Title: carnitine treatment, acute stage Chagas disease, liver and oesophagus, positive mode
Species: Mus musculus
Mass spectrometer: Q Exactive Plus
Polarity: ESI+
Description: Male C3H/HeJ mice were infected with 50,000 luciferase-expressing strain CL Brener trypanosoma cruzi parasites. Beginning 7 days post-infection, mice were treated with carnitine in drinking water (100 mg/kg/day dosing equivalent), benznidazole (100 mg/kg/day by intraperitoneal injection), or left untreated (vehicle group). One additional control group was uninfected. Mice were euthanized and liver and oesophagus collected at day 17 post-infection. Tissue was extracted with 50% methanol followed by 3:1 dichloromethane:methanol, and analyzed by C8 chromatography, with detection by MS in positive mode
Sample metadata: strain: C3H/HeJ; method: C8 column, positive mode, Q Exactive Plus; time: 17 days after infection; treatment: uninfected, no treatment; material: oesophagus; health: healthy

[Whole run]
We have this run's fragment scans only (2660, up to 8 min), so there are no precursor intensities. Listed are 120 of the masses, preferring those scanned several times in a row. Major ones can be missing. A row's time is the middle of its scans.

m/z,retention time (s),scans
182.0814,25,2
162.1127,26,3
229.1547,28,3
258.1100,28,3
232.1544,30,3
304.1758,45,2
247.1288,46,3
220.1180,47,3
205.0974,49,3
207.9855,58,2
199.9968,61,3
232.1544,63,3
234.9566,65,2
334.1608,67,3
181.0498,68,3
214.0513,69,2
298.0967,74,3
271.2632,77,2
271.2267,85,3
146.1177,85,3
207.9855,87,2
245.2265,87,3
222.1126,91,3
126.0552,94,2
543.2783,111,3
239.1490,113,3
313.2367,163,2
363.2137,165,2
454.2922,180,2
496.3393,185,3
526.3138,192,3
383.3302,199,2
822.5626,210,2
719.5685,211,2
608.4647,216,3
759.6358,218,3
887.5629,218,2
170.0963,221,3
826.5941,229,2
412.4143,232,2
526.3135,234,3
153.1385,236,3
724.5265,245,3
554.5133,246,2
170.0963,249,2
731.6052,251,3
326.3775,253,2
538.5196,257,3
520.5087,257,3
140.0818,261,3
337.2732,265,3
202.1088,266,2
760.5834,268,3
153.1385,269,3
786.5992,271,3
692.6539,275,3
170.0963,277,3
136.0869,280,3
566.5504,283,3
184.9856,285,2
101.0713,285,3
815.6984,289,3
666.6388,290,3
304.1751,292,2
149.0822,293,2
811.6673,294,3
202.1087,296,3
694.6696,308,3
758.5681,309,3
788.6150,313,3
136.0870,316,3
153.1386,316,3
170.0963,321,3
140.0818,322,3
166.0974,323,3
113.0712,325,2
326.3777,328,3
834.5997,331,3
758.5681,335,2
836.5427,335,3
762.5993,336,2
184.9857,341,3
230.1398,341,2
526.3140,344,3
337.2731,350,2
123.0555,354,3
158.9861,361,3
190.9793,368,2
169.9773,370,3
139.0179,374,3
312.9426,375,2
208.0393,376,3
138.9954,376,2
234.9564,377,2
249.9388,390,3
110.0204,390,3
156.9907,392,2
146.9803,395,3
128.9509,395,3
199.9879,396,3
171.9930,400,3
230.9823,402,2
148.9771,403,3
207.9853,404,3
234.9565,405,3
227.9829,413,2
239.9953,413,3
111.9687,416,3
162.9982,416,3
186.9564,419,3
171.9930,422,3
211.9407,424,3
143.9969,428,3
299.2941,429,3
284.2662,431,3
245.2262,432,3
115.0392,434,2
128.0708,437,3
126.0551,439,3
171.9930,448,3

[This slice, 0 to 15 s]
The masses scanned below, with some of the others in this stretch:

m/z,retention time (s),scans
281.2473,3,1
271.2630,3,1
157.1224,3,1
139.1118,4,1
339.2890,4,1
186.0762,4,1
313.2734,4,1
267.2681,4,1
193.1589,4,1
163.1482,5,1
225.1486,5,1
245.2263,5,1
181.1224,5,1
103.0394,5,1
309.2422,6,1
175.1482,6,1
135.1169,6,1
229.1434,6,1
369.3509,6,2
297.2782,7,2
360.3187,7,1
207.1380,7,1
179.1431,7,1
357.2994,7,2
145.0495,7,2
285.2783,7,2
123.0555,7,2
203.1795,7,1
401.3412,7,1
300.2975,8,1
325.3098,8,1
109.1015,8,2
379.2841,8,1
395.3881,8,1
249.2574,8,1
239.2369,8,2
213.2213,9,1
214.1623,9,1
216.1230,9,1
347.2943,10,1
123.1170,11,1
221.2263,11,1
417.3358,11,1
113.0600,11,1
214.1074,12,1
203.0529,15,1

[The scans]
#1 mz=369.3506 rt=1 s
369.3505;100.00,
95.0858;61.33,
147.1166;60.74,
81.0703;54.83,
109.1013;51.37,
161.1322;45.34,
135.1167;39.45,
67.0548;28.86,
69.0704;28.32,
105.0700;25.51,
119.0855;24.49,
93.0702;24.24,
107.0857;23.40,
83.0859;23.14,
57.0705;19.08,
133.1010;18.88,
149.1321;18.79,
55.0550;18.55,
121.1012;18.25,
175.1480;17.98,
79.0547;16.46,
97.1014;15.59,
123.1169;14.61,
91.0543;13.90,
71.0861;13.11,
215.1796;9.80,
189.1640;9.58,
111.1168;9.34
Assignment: Ion formula C27H45+; adduct and structure open. Class: Steroids and steroid derivatives.
Peak assignments: 55.0550 = C4H7+; 57.0705 = C4H9+; 67.0548 = C5H7+; 69.0704 = C5H9+; 71.0861 = C5H11+; 79.0547 = C6H7+; 81.0703 = C6H9+; 83.0859 = C6H11+; 91.0543 = C7H7+; 93.0702 = C7H9+; 95.0858 = C7H11+; 97.1014 = C7H13+; 105.0700 = C8H9+; 107.0857 = C8H11+; 109.1013 = C8H13+; 111.1168 = C8H15+; 119.0855 = C9H11+; 121.1012 = C9H13+; 123.1169 = C9H15+; 133.1010 = C10H13+; 135.1167 = C10H15+; 147.1166 = C11H15+; 149.1321 = C11H17+; 161.1322 = C12H17+; 175.1480 = C13H19+; 189.1640 = C14H21+; 215.1796 = C16H23+; 369.3505 = C27H45+ (precursor)

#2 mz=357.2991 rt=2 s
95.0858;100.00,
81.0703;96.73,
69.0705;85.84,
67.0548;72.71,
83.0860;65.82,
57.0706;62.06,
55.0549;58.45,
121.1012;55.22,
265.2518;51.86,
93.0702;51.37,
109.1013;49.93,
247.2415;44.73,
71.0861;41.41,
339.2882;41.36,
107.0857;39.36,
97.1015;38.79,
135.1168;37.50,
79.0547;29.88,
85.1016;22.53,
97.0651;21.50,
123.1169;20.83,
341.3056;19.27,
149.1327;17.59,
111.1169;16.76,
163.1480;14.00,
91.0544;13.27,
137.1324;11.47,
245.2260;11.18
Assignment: [M+H]+ of MG 18:1, C21H40O4.
Peak assignments: 55.0549 = C4H7+; 57.0706 = C4H9+; 67.0548 = C5H7+; 69.0705 = C5H9+; 71.0861 = C5H11+; 79.0547 = C6H7+; 81.0703 = C6H9+; 83.0860 = C6H11+; 85.1016 = C6H13+; 91.0544 = C7H7+; 93.0702 = C7H9+; 95.0858 = C7H11+; 97.0651 = C6H9O+; 97.1015 = C7H13+; 107.0857 = C8H11+; 109.1013 = C8H13+; 111.1169 = C8H15+; 121.1012 = C9H13+; 123.1169 = C9H15+; 135.1168 = C10H15+; 137.1324 = C10H17+; 149.1327 = C11H17+; 163.1480 = C12H19+; 245.2260 = C18H29+; 247.2415 = C18H31+

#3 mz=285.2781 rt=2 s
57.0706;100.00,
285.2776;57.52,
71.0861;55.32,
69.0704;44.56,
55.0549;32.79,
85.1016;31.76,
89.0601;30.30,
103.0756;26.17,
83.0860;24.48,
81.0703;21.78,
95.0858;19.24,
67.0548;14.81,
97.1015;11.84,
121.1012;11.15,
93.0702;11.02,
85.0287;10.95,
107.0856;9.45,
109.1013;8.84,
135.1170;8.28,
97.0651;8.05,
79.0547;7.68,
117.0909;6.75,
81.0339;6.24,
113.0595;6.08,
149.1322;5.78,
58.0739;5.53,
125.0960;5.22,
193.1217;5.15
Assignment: Level 3: C18H36O2 | [M+H]+ | Methyl heptadecanoate or isomer | CCCCCCCCCCCCCCCCC(=O)OC Branching and double-bond position are not determined by this spectrum.
Peak assignments: 57.0706 = C4H9+; 67.0548 = C5H7+; 69.0704 = C5H9+; 71.0861 = C5H11+; 81.0703 = C6H9+; 83.0860 = C6H11+; 95.0858 = C7H11+; 103.0756 = C5H11O2+; 285.2776 = C18H37O2+ (precursor)

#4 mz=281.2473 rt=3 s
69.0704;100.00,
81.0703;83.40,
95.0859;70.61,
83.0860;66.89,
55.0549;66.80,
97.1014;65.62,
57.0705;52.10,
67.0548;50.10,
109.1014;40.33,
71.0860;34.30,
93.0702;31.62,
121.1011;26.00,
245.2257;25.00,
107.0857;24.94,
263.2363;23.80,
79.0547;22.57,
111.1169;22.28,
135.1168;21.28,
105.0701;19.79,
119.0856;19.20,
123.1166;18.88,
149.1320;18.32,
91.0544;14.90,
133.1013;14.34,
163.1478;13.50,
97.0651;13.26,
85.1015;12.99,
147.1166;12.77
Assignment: Ion formula C18H33O2+; adduct and structure open. Class: Fatty Acyls.
Peak assignments: 55.0549 = C4H7+; 57.0705 = C4H9+; 67.0548 = C5H7+; 69.0704 = C5H9+; 71.0860 = C5H11+; 79.0547 = C6H7+; 81.0703 = C6H9+; 83.0860 = C6H11+; 85.1015 = C6H13+; 91.0544 = C7H7+; 93.0702 = C7H9+; 95.0859 = C7H11+; 97.0651 = C6H9O+; 97.1014 = C7H13+; 105.0701 = C8H9+; 107.0857 = C8H11+; 109.1014 = C8H13+; 111.1169 = C8H15+; 119.0856 = C9H11+; 121.1011 = C9H13+; 123.1166 = C9H15+; 133.1013 = C10H13+; 135.1168 = C10H15+; 147.1166 = C11H15+; 149.1320 = C11H17+; 163.1478 = C12H19+

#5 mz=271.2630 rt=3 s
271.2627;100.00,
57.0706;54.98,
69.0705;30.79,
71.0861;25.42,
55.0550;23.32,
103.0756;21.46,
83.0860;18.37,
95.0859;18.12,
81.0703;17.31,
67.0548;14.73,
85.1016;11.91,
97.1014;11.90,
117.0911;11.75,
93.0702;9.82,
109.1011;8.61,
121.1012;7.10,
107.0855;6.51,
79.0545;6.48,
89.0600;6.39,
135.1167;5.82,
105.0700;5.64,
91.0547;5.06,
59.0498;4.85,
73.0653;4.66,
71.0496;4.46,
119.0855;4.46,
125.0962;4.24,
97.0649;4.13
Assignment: Likely formula C17H34O2 ([M+H]+, ion C17H35O2+).
Chance of each structure for C17H34O2 [M+H]+: 21% Methyl hexadecanoate, CCCCCCCCCCCCCCCC(=O)OC; 79% not listed
Peak assignments: 55.0550 = C4H7+; 57.0706 = C4H9+; 59.0498 = C3H7O+; 67.0548 = C5H7+; 69.0705 = C5H9+; 71.0496 = C4H7O+; 71.0861 = C5H11+; 73.0653 = C4H9O+; 79.0545 = C6H7+; 81.0703 = C6H9+; 83.0860 = C6H11+; 85.1016 = C6H13+; 93.0702 = C7H9+; 95.0859 = C7H11+; 97.0649 = C6H9O+; 97.1014 = C7H13+; 103.0756 = C5H11O2+; 107.0855 = C8H11+; 109.1011 = C8H13+; 117.0911 = C6H13O2+; 121.1012 = C9H13+; 125.0962 = C8H13O+; 135.1167 = C10H15+; 271.2627 = C17H35O2+ (precursor)

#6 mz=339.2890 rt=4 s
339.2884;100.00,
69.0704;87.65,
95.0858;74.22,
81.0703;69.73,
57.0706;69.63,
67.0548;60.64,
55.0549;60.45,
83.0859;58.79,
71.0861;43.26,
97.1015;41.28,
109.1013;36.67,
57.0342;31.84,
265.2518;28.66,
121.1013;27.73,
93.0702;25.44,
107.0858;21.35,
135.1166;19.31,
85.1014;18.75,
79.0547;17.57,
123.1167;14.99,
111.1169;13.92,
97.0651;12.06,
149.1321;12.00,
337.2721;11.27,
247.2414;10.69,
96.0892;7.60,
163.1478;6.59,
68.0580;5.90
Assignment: Ion formula C21H39O3+; adduct and structure open. Class: Glycerolipids.
Peak assignments: 55.0549 = C4H7+; 57.0342 = C3H5O+; 57.0706 = C4H9+; 67.0548 = C5H7+; 69.0704 = C5H9+; 71.0861 = C5H11+; 79.0547 = C6H7+; 81.0703 = C6H9+; 83.0859 = C6H11+; 85.1014 = C6H13+; 93.0702 = C7H9+; 95.0858 = C7H11+; 97.0651 = C6H9O+; 97.1015 = C7H13+; 107.0858 = C8H11+; 109.1013 = C8H13+; 111.1169 = C8H15+; 121.1013 = C9H13+; 123.1167 = C9H15+; 135.1166 = C10H15+; 149.1321 = C11H17+; 163.1478 = C12H19+; 339.2884 = C21H39O3+ (precursor)

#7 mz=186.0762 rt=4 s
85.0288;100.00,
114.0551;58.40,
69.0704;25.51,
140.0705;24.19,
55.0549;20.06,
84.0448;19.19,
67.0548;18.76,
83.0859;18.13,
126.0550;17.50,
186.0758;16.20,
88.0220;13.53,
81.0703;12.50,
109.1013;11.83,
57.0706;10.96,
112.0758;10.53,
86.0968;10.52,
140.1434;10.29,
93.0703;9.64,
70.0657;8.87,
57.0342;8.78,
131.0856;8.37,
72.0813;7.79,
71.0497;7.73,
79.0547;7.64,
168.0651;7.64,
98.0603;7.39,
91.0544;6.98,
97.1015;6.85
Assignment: Ion formula C8H12NO4+; adduct and structure open.
Peak assignments: 55.0549 = C4H7+; 57.0342 = C3H5O+; 57.0706 = C4H9+; 67.0548 = C5H7+; 69.0704 = C5H9+; 70.0657 = C4H8N+; 71.0497 = C4H7O+; 72.0813 = C4H10N+; 79.0547 = C6H7+; 81.0703 = C6H9+; 83.0859 = C6H11+; 84.0448 = C4H6NO+; 85.0288 = C4H5O2+; 86.0968 = C5H12N+ (C3O4 lost); 91.0544 = C7H7+ (CH5NO4 lost); 93.0703 = C7H9+ (CH3NO4 lost); 98.0603 = C5H8NO+ (C3H4O3 lost); 112.0758 = C6H10NO+ (C2H2O3 lost); 114.0551 = C5H8NO2+ (C3H4O2 lost); 126.0550 = C6H8NO2+ (C2H4O2 lost); 140.0705 = C7H10NO2+ (CH2O2 lost); 168.0651 = C8H10NO3+ (H2O lost); 186.0758 = C8H12NO4+ (precursor)

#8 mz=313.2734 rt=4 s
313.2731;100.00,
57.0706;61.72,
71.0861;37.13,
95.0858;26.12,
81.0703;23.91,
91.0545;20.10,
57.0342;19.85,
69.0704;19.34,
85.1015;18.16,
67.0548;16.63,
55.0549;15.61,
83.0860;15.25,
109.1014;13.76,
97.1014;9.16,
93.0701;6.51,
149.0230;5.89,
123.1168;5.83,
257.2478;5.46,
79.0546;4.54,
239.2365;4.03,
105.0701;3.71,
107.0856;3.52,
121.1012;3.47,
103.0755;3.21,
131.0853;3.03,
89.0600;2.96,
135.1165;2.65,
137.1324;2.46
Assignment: Ion formula C19H37O3+; adduct and structure open.
Peak assignments: 55.0549 = C4H7+; 57.0342 = C3H5O+; 57.0706 = C4H9+; 67.0548 = C5H7+; 69.0704 = C5H9+; 71.0861 = C5H11+; 79.0546 = C6H7+; 81.0703 = C6H9+; 83.0860 = C6H11+; 85.1015 = C6H13+; 91.0545 = C7H7+; 93.0701 = C7H9+; 95.0858 = C7H11+; 97.1014 = C7H13+; 103.0755 = C5H11O2+; 105.0701 = C8H9+; 107.0856 = C8H11+; 109.1014 = C8H13+; 121.1012 = C9H13+; 123.1168 = C9H15+; 131.0853 = C10H11+; 135.1165 = C10H15+; 239.2365 = C16H31O+ (C3H6O2 lost); 257.2478 = C16H33O2+ (C3H4O lost); 313.2731 = C19H37O3+ (precursor)

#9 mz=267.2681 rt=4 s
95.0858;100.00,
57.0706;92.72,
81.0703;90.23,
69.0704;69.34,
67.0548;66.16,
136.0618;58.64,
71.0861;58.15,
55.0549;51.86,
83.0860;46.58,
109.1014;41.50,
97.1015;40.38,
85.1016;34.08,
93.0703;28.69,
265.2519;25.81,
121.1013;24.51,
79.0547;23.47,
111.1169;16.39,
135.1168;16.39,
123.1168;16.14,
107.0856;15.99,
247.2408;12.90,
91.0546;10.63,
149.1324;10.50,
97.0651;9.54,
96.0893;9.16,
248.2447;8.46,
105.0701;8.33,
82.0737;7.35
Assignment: Appears at about the same time as scan 3, and the two masses fit one molecule, C18H36O2, as [M+H]+ there and [M+H-H2O]+ here. The ion is then C18H35O+.
Peak assignments: 55.0549 = C4H7+; 57.0706 = C4H9+; 67.0548 = C5H7+; 69.0704 = C5H9+; 71.0861 = C5H11+; 79.0547 = C6H7+; 81.0703 = C6H9+; 83.0860 = C6H11+; 85.1016 = C6H13+; 93.0703 = C7H9+; 95.0858 = C7H11+; 97.0651 = C6H9O+; 97.1015 = C7H13+; 107.0856 = C8H11+; 109.1014 = C8H13+; 111.1169 = C8H15+; 121.1013 = C9H13+; 123.1168 = C9H15+; 135.1168 = C10H15+

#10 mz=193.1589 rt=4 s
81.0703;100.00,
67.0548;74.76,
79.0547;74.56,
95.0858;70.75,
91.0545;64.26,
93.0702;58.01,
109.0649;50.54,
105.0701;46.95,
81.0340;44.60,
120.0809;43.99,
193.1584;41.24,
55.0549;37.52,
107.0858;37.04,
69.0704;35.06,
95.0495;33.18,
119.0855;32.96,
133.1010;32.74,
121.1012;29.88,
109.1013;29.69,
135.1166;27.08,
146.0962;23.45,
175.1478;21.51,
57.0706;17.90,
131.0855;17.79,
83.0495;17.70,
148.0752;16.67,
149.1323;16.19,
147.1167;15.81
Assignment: Formula only (level 4): ion C13H21O+; adduct uncertain.
Peak assignments: 55.0549 = C4H7+; 57.0706 = C4H9+; 67.0548 = C5H7+; 69.0704 = C5H9+; 79.0547 = C6H7+; 81.0340 = C5H5O+; 81.0703 = C6H9+; 83.0495 = C5H7O+; 91.0545 = C7H7+; 93.0702 = C7H9+; 95.0495 = C6H7O+ (C7H14 lost); 95.0858 = C7H11+ (C6H10O lost); 105.0701 = C8H9+ (C5H12O lost); 107.0858 = C8H11+ (C5H10O lost); 109.0649 = C7H9O+ (C6H12 lost); 109.1013 = C8H13+ (C5H8O lost); 119.0855 = C9H11+ (C4H10O lost); 121.1012 = C9H13+ (C4H8O lost); 131.0855 = C10H11+; 133.1010 = C10H13+ (C3H8O lost); 135.1166 = C10H15+ (C3H6O lost); 147.1167 = C11H15+ (C2H6O lost); 149.1323 = C11H17+ (C2H4O lost); 175.1478 = C13H19+ (H2O lost); 193.1584 = C13H21O+ (precursor)

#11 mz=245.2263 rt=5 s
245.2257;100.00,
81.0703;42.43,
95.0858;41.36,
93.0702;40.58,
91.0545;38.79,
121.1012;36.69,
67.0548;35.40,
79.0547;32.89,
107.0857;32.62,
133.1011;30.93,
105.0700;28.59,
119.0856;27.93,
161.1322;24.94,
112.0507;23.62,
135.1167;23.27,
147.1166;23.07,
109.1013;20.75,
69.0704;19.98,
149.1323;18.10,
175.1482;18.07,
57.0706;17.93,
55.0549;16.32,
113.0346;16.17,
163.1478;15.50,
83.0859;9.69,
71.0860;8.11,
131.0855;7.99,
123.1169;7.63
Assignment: Precursor ion composition C18H29+; no structure assigned.
Peak assignments: 55.0549 = C4H7+; 57.0706 = C4H9+; 67.0548 = C5H7+; 69.0704 = C5H9+; 71.0860 = C5H11+; 79.0547 = C6H7+; 81.0703 = C6H9+; 83.0859 = C6H11+; 91.0545 = C7H7+; 93.0702 = C7H9+; 95.0858 = C7H11+; 105.0700 = C8H9+; 107.0857 = C8H11+; 109.1013 = C8H13+; 119.0856 = C9H11+; 121.1012 = C9H13+; 123.1169 = C9H15+; 131.0855 = C10H11+; 133.1011 = C10H13+; 135.1167 = C10H15+; 147.1166 = C11H15+ (C7H14 lost); 149.1323 = C11H17+ (C7H12 lost); 161.1322 = C12H17+ (C6H12 lost); 163.1478 = C12H19+ (C6H10 lost); 175.1482 = C13H19+ (C5H10 lost); 245.2257 = C18H29+ (precursor)

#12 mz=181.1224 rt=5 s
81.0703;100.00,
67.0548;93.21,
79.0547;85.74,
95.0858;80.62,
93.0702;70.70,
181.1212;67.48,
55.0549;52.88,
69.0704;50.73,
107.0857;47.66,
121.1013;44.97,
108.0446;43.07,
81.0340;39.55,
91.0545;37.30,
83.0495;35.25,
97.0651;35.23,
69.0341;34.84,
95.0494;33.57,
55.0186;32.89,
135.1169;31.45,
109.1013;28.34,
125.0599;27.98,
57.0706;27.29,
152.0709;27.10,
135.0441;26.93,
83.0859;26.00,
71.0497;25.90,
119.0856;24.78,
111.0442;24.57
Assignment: C11H16O2, [M+H]+: Dihydroactinidiolide or an isomer (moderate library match). CC1(C)CCCC2(C)OC(=O)C=C12.
Peak assignments: 55.0186 = C3H3O+; 55.0549 = C4H7+; 57.0706 = C4H9+; 67.0548 = C5H7+; 69.0341 = C4H5O+; 69.0704 = C5H9+; 79.0547 = C6H7+; 81.0703 = C6H9+; 91.0545 = C7H7+ (C4H10O2 lost); 93.0702 = C7H9+ (C4H8O2 lost); 95.0494 = C6H7O+ (C5H10O lost); 95.0858 = C7H11+ (C4H6O2 lost); 97.0651 = C6H9O+ (C5H8O lost); 107.0857 = C8H11+ (C3H6O2 lost); 109.1013 = C8H13+ (C3H4O2 lost); 119.0856 = C9H11+ (C2H6O2 lost); 121.1013 = C9H13+ (C2H4O2 lost); 125.0599 = C7H9O2+ (C4H8 lost); 135.1169 = C10H15+ (CH2O2 lost); 181.1212 = C11H17O2+ (precursor)

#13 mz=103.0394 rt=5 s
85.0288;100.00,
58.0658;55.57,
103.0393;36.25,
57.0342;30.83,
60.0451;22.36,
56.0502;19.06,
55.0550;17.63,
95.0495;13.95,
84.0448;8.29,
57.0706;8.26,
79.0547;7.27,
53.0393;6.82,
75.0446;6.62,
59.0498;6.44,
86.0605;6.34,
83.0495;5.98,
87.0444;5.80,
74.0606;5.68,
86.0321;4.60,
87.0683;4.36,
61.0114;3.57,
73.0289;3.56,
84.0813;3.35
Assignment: Ion formula C4H7O3+; adduct and structure open.
Peak assignments: 57.0342 = C3H5O+ (CH2O2 lost); 59.0498 = C3H7O+ (CO2 lost); 75.0446 = C3H7O2+ (CO lost); 85.0288 = C4H5O2+ (H2O lost); 103.0393 = C4H7O3+ (precursor)

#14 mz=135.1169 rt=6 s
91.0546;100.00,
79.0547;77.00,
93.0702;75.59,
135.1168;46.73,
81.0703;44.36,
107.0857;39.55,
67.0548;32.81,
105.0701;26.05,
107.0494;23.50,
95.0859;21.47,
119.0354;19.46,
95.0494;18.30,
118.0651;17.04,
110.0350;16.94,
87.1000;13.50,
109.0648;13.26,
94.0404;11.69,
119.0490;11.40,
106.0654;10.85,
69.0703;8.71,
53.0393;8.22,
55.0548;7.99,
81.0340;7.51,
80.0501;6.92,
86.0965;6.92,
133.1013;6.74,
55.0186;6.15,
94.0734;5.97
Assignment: Ion formula C10H15+; adduct and structure open.
Peak assignments: 53.0393 = C4H5+ (C6H10 lost); 55.0548 = C4H7+ (C6H8 lost); 67.0548 = C5H7+ (C5H8 lost); 69.0703 = C5H9+ (C5H6 lost); 79.0547 = C6H7+ (C4H8 lost); 81.0703 = C6H9+ (C4H6 lost); 91.0546 = C7H7+ (C3H8 lost); 93.0702 = C7H9+ (C3H6 lost); 95.0859 = C7H11+ (C3H4 lost); 105.0701 = C8H9+ (C2H6 lost); 107.0857 = C8H11+ (C2H4 lost); 135.1168 = C10H15+ (precursor)

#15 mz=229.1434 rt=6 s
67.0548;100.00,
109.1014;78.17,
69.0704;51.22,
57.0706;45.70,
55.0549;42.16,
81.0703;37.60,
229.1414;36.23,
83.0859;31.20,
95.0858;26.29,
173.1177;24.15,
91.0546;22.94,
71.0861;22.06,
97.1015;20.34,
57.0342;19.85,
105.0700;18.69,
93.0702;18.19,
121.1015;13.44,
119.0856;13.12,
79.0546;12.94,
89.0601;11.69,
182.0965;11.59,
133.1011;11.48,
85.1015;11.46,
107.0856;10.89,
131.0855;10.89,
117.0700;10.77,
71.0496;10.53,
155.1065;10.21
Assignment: Ion formula C12H21O4+; adduct and structure open.
Peak assignments: 55.0549 = C4H7+; 57.0342 = C3H5O+; 57.0706 = C4H9+; 67.0548 = C5H7+; 69.0704 = C5H9+; 71.0496 = C4H7O+; 71.0861 = C5H11+; 79.0546 = C6H7+; 81.0703 = C6H9+; 83.0859 = C6H11+; 85.1015 = C6H13+; 89.0601 = C4H9O2+; 91.0546 = C7H7+; 93.0702 = C7H9+; 95.0858 = C7H11+; 97.1015 = C7H13+; 105.0700 = C8H9+; 107.0856 = C8H11+; 109.1014 = C8H13+; 117.0700 = C9H9+; 119.0856 = C9H11+; 121.1015 = C9H13+; 131.0855 = C10H11+; 133.1011 = C10H13+; 155.1065 = C9H15O2+ (C3H6O2 lost); 173.1177 = C9H17O3+ (C3H4O lost); 229.1414 = C12H21O4+ (precursor)

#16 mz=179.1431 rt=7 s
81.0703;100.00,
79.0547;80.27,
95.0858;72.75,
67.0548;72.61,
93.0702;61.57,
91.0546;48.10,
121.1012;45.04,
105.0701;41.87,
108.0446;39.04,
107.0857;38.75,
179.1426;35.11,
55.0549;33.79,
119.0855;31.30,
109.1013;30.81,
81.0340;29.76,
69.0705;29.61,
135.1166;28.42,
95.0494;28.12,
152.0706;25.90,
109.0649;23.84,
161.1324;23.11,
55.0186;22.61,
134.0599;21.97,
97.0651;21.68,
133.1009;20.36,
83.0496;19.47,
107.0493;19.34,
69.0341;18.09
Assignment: Ion formula C12H19O+; adduct and structure open.
Peak assignments: 55.0186 = C3H3O+; 55.0549 = C4H7+; 67.0548 = C5H7+; 69.0341 = C4H5O+; 69.0705 = C5H9+; 79.0547 = C6H7+; 81.0340 = C5H5O+ (C7H14 lost); 81.0703 = C6H9+ (C6H10O lost); 83.0496 = C5H7O+ (C7H12 lost); 91.0546 = C7H7+ (C5H12O lost); 93.0702 = C7H9+ (C5H10O lost); 95.0494 = C6H7O+ (C6H12 lost); 95.0858 = C7H11+ (C5H8O lost); 97.0651 = C6H9O+ (C6H10 lost); 105.0701 = C8H9+ (C4H10O lost); 107.0493 = C7H7O+ (C5H12 lost); 107.0857 = C8H11+ (C4H8O lost); 109.0649 = C7H9O+ (C5H10 lost); 109.1013 = C8H13+ (C4H6O lost); 119.0855 = C9H11+ (C3H8O lost); 121.1012 = C9H13+ (C3H6O lost); 133.1009 = C10H13+ (C2H6O lost); 135.1166 = C10H15+ (C2H4O lost); 161.1324 = C12H17+ (H2O lost); 179.1426 = C12H19O+ (precursor)

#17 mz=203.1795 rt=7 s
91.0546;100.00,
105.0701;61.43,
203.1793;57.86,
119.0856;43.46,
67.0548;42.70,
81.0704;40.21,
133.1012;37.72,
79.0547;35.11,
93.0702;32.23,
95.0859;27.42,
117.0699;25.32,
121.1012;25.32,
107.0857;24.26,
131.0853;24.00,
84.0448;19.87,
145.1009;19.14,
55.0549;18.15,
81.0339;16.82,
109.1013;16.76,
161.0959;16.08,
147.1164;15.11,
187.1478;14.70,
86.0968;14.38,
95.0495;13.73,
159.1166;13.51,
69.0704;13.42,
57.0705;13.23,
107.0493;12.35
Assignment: Formula only (level 4): ion C15H23+; adduct uncertain.
Peak assignments: 55.0549 = C4H7+; 57.0705 = C4H9+; 67.0548 = C5H7+; 69.0704 = C5H9+; 79.0547 = C6H7+; 81.0704 = C6H9+; 91.0546 = C7H7+; 93.0702 = C7H9+; 95.0859 = C7H11+; 105.0701 = C8H9+ (C7H14 lost); 107.0857 = C8H11+ (C7H12 lost); 109.1013 = C8H13+ (C7H10 lost); 117.0699 = C9H9+ (C6H14 lost); 119.0856 = C9H11+ (C6H12 lost); 121.1012 = C9H13+ (C6H10 lost); 131.0853 = C10H11+ (C5H12 lost); 133.1012 = C10H13+ (C5H10 lost); 145.1009 = C11H13+ (C4H10 lost); 147.1164 = C11H15+ (C4H8 lost); 159.1166 = C12H15+ (C3H8 lost); 187.1478 = C14H19+ (CH4 lost); 203.1793 = C15H23+ (precursor)

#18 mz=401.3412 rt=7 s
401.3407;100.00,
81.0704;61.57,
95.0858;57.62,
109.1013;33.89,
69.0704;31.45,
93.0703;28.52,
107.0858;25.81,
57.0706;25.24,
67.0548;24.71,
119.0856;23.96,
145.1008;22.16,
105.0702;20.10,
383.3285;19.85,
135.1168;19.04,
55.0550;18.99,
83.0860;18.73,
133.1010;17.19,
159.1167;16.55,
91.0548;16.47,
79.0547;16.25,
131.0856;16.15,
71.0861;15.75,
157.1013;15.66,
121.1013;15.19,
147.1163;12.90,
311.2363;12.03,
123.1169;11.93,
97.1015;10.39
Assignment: Ion formula C27H45O2+; adduct and structure open. Class: Steroids and steroid derivatives.
Peak assignments: 55.0550 = C4H7+; 57.0706 = C4H9+; 67.0548 = C5H7+; 69.0704 = C5H9+; 71.0861 = C5H11+; 79.0547 = C6H7+; 81.0704 = C6H9+; 83.0860 = C6H11+; 91.0548 = C7H7+; 93.0703 = C7H9+; 95.0858 = C7H11+; 97.1015 = C7H13+; 105.0702 = C8H9+; 107.0858 = C8H11+; 109.1013 = C8H13+; 119.0856 = C9H11+; 121.1013 = C9H13+; 123.1169 = C9H15+; 131.0856 = C10H11+; 133.1010 = C10H13+; 135.1168 = C10H15+; 145.1008 = C11H13+; 147.1163 = C11H15+; 157.1013 = C12H13+; 159.1167 = C12H15+; 401.3407 = C27H45O2+ (precursor)

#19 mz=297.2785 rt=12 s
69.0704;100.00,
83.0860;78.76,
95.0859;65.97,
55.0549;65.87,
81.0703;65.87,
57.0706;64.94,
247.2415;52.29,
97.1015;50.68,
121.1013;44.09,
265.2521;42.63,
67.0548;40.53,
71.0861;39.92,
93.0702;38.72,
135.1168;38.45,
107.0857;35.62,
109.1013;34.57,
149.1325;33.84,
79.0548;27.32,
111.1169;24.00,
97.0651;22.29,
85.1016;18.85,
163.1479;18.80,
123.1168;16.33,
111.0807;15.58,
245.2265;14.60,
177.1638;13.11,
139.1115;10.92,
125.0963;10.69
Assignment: A weak lead: FA 18:1 methyl ester, C19H36O2, [M+H]+.
Peak assignments: 55.0549 = C4H7+; 57.0706 = C4H9+; 67.0548 = C5H7+; 69.0704 = C5H9+; 71.0861 = C5H11+; 79.0548 = C6H7+; 81.0703 = C6H9+; 83.0860 = C6H11+; 85.1016 = C6H13+; 93.0702 = C7H9+; 95.0859 = C7H11+; 97.0651 = C6H9O+; 97.1015 = C7H13+; 107.0857 = C8H11+; 109.1013 = C8H13+; 111.0807 = C7H11O+; 111.1169 = C8H15+; 121.1013 = C9H13+; 123.1168 = C9H15+; 125.0963 = C8H13O+; 135.1168 = C10H15+; 139.1115 = C9H15O+; 149.1325 = C11H17+; 163.1479 = C12H19+; 245.2265 = C18H29+; 247.2415 = C18H31+; 265.2521 = C18H33O+ (CH4O lost)

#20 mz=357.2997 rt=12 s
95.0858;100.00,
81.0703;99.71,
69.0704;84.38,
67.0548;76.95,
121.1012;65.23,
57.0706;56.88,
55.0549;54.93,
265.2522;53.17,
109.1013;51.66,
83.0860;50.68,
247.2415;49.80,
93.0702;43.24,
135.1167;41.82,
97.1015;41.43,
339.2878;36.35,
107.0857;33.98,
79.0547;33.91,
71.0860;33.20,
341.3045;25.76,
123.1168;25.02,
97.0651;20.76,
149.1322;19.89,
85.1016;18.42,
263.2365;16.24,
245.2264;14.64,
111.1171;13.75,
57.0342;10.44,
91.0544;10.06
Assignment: [M+H]+ of MG 18:1, C21H40O4.
Peak assignments: 55.0549 = C4H7+; 57.0342 = C3H5O+; 57.0706 = C4H9+; 67.0548 = C5H7+; 69.0704 = C5H9+; 71.0860 = C5H11+; 79.0547 = C6H7+; 81.0703 = C6H9+; 83.0860 = C6H11+; 85.1016 = C6H13+; 91.0544 = C7H7+; 93.0702 = C7H9+; 95.0858 = C7H11+; 97.0651 = C6H9O+; 97.1015 = C7H13+; 107.0857 = C8H11+; 109.1013 = C8H13+; 111.1171 = C8H15+; 121.1012 = C9H13+; 123.1168 = C9H15+; 135.1167 = C10H15+; 149.1322 = C11H17+; 245.2264 = C18H29+; 247.2415 = C18H31+; 263.2365 = C18H31O+; 265.2522 = C18H33O+ (C3H8O3 lost)

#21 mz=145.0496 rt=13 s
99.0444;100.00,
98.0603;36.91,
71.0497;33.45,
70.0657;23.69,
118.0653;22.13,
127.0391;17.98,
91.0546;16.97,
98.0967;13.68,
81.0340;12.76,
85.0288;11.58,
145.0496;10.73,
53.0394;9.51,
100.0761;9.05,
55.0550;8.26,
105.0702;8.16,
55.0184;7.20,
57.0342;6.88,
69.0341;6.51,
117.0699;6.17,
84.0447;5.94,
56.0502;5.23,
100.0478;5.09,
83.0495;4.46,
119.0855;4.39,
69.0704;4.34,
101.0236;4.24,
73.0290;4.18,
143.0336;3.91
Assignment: Neutral losses: H2O to 127.0391, CH2O2 to 99.0444, CH2O2 + H2O to 81.0340, C2H2O3 to 71.0497. Low-mass fragments fit 127.0391 C6H7O3+, 99.0444 C5H7O2+, 91.0546 C7H7+, 85.0288 C4H5O2+, 84.0447 C4H6NO+, 81.0340 C5H5O+, 71.0497 C4H7O+, 69.0341 C4H5O+, 57.0342 C3H5O+, 55.0550 C4H7+, 55.0184 C3H3O+, 53.0394 C4H5+. Possible markers: 91.0546 (benzyl or tropylium).

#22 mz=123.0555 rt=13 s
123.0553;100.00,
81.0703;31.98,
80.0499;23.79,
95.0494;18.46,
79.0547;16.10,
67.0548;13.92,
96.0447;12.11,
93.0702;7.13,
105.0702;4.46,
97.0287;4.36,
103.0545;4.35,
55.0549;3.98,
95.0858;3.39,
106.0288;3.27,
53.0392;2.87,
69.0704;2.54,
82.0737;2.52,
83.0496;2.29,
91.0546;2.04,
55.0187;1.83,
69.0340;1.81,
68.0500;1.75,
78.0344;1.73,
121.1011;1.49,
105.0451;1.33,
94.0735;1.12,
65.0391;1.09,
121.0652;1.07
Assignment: Ion formula C6H7N2O+; adduct and structure open.

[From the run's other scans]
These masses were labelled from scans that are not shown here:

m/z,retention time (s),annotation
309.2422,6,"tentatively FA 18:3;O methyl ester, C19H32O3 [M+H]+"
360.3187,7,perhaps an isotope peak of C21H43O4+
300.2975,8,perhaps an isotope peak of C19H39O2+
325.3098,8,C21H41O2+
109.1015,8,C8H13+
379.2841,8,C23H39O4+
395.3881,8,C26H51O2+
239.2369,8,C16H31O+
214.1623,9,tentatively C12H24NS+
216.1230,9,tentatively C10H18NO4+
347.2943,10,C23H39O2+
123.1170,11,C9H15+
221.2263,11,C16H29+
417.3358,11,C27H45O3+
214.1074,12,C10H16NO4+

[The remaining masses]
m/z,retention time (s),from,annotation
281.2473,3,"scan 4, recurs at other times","C18H33O2+ (perhaps background, or a peak's tail)"
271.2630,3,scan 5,probably C17H34O2 [M+H]+
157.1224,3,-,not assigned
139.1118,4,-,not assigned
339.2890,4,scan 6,C21H39O3+
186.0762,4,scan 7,C8H12NO4+
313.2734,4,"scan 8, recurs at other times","C19H37O3+ (perhaps background, or a peak's tail)"
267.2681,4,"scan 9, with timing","probably [M+H-H2O]+ of the molecule that gives 285.2783 (tentatively Methyl heptadecanoate or an isomer), often an added standard"
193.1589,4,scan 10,C13H21O+
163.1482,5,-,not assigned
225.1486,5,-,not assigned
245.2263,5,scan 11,C18H29+
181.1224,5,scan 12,"tentatively Dihydroactinidiolide or an isomer, C11H16O2 [M+H]+"
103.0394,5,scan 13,C4H7O3+
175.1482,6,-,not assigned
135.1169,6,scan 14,C10H15+
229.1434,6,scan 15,C12H21O4+
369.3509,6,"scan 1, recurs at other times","C27H45+ (perhaps background, or a peak's tail)"
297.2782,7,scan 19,"tentatively FA 18:1 methyl ester, C19H36O2 [M+H]+"
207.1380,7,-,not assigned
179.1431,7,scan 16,C12H19O+
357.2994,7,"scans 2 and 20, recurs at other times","MG 18:1, C21H40O4 [M+H]+ (perhaps background, or a peak's tail)"
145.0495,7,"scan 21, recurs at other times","not assigned (perhaps background, or a peak's tail)"
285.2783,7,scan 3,"tentatively Methyl heptadecanoate or an isomer, C18H36O2 [M+H]+, often an added standard"
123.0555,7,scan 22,probably C6H7N2O+
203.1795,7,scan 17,C15H23+
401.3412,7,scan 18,C27H45O2+
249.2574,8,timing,"probably [M+H-2H2O]+ of the molecule that gives 285.2783 (tentatively Methyl heptadecanoate or an isomer), often an added standard"
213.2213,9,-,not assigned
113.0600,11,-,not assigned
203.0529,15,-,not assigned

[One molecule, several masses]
- At 7 s, 3 masses probably come from one molecule, tentatively Methyl heptadecanoate or an isomer (C18H36O2), often an added standard: 285.2783 [M+H]+, 267.2681 [M+H-H2O]+ and 249.2574 [M+H-2H2O]+.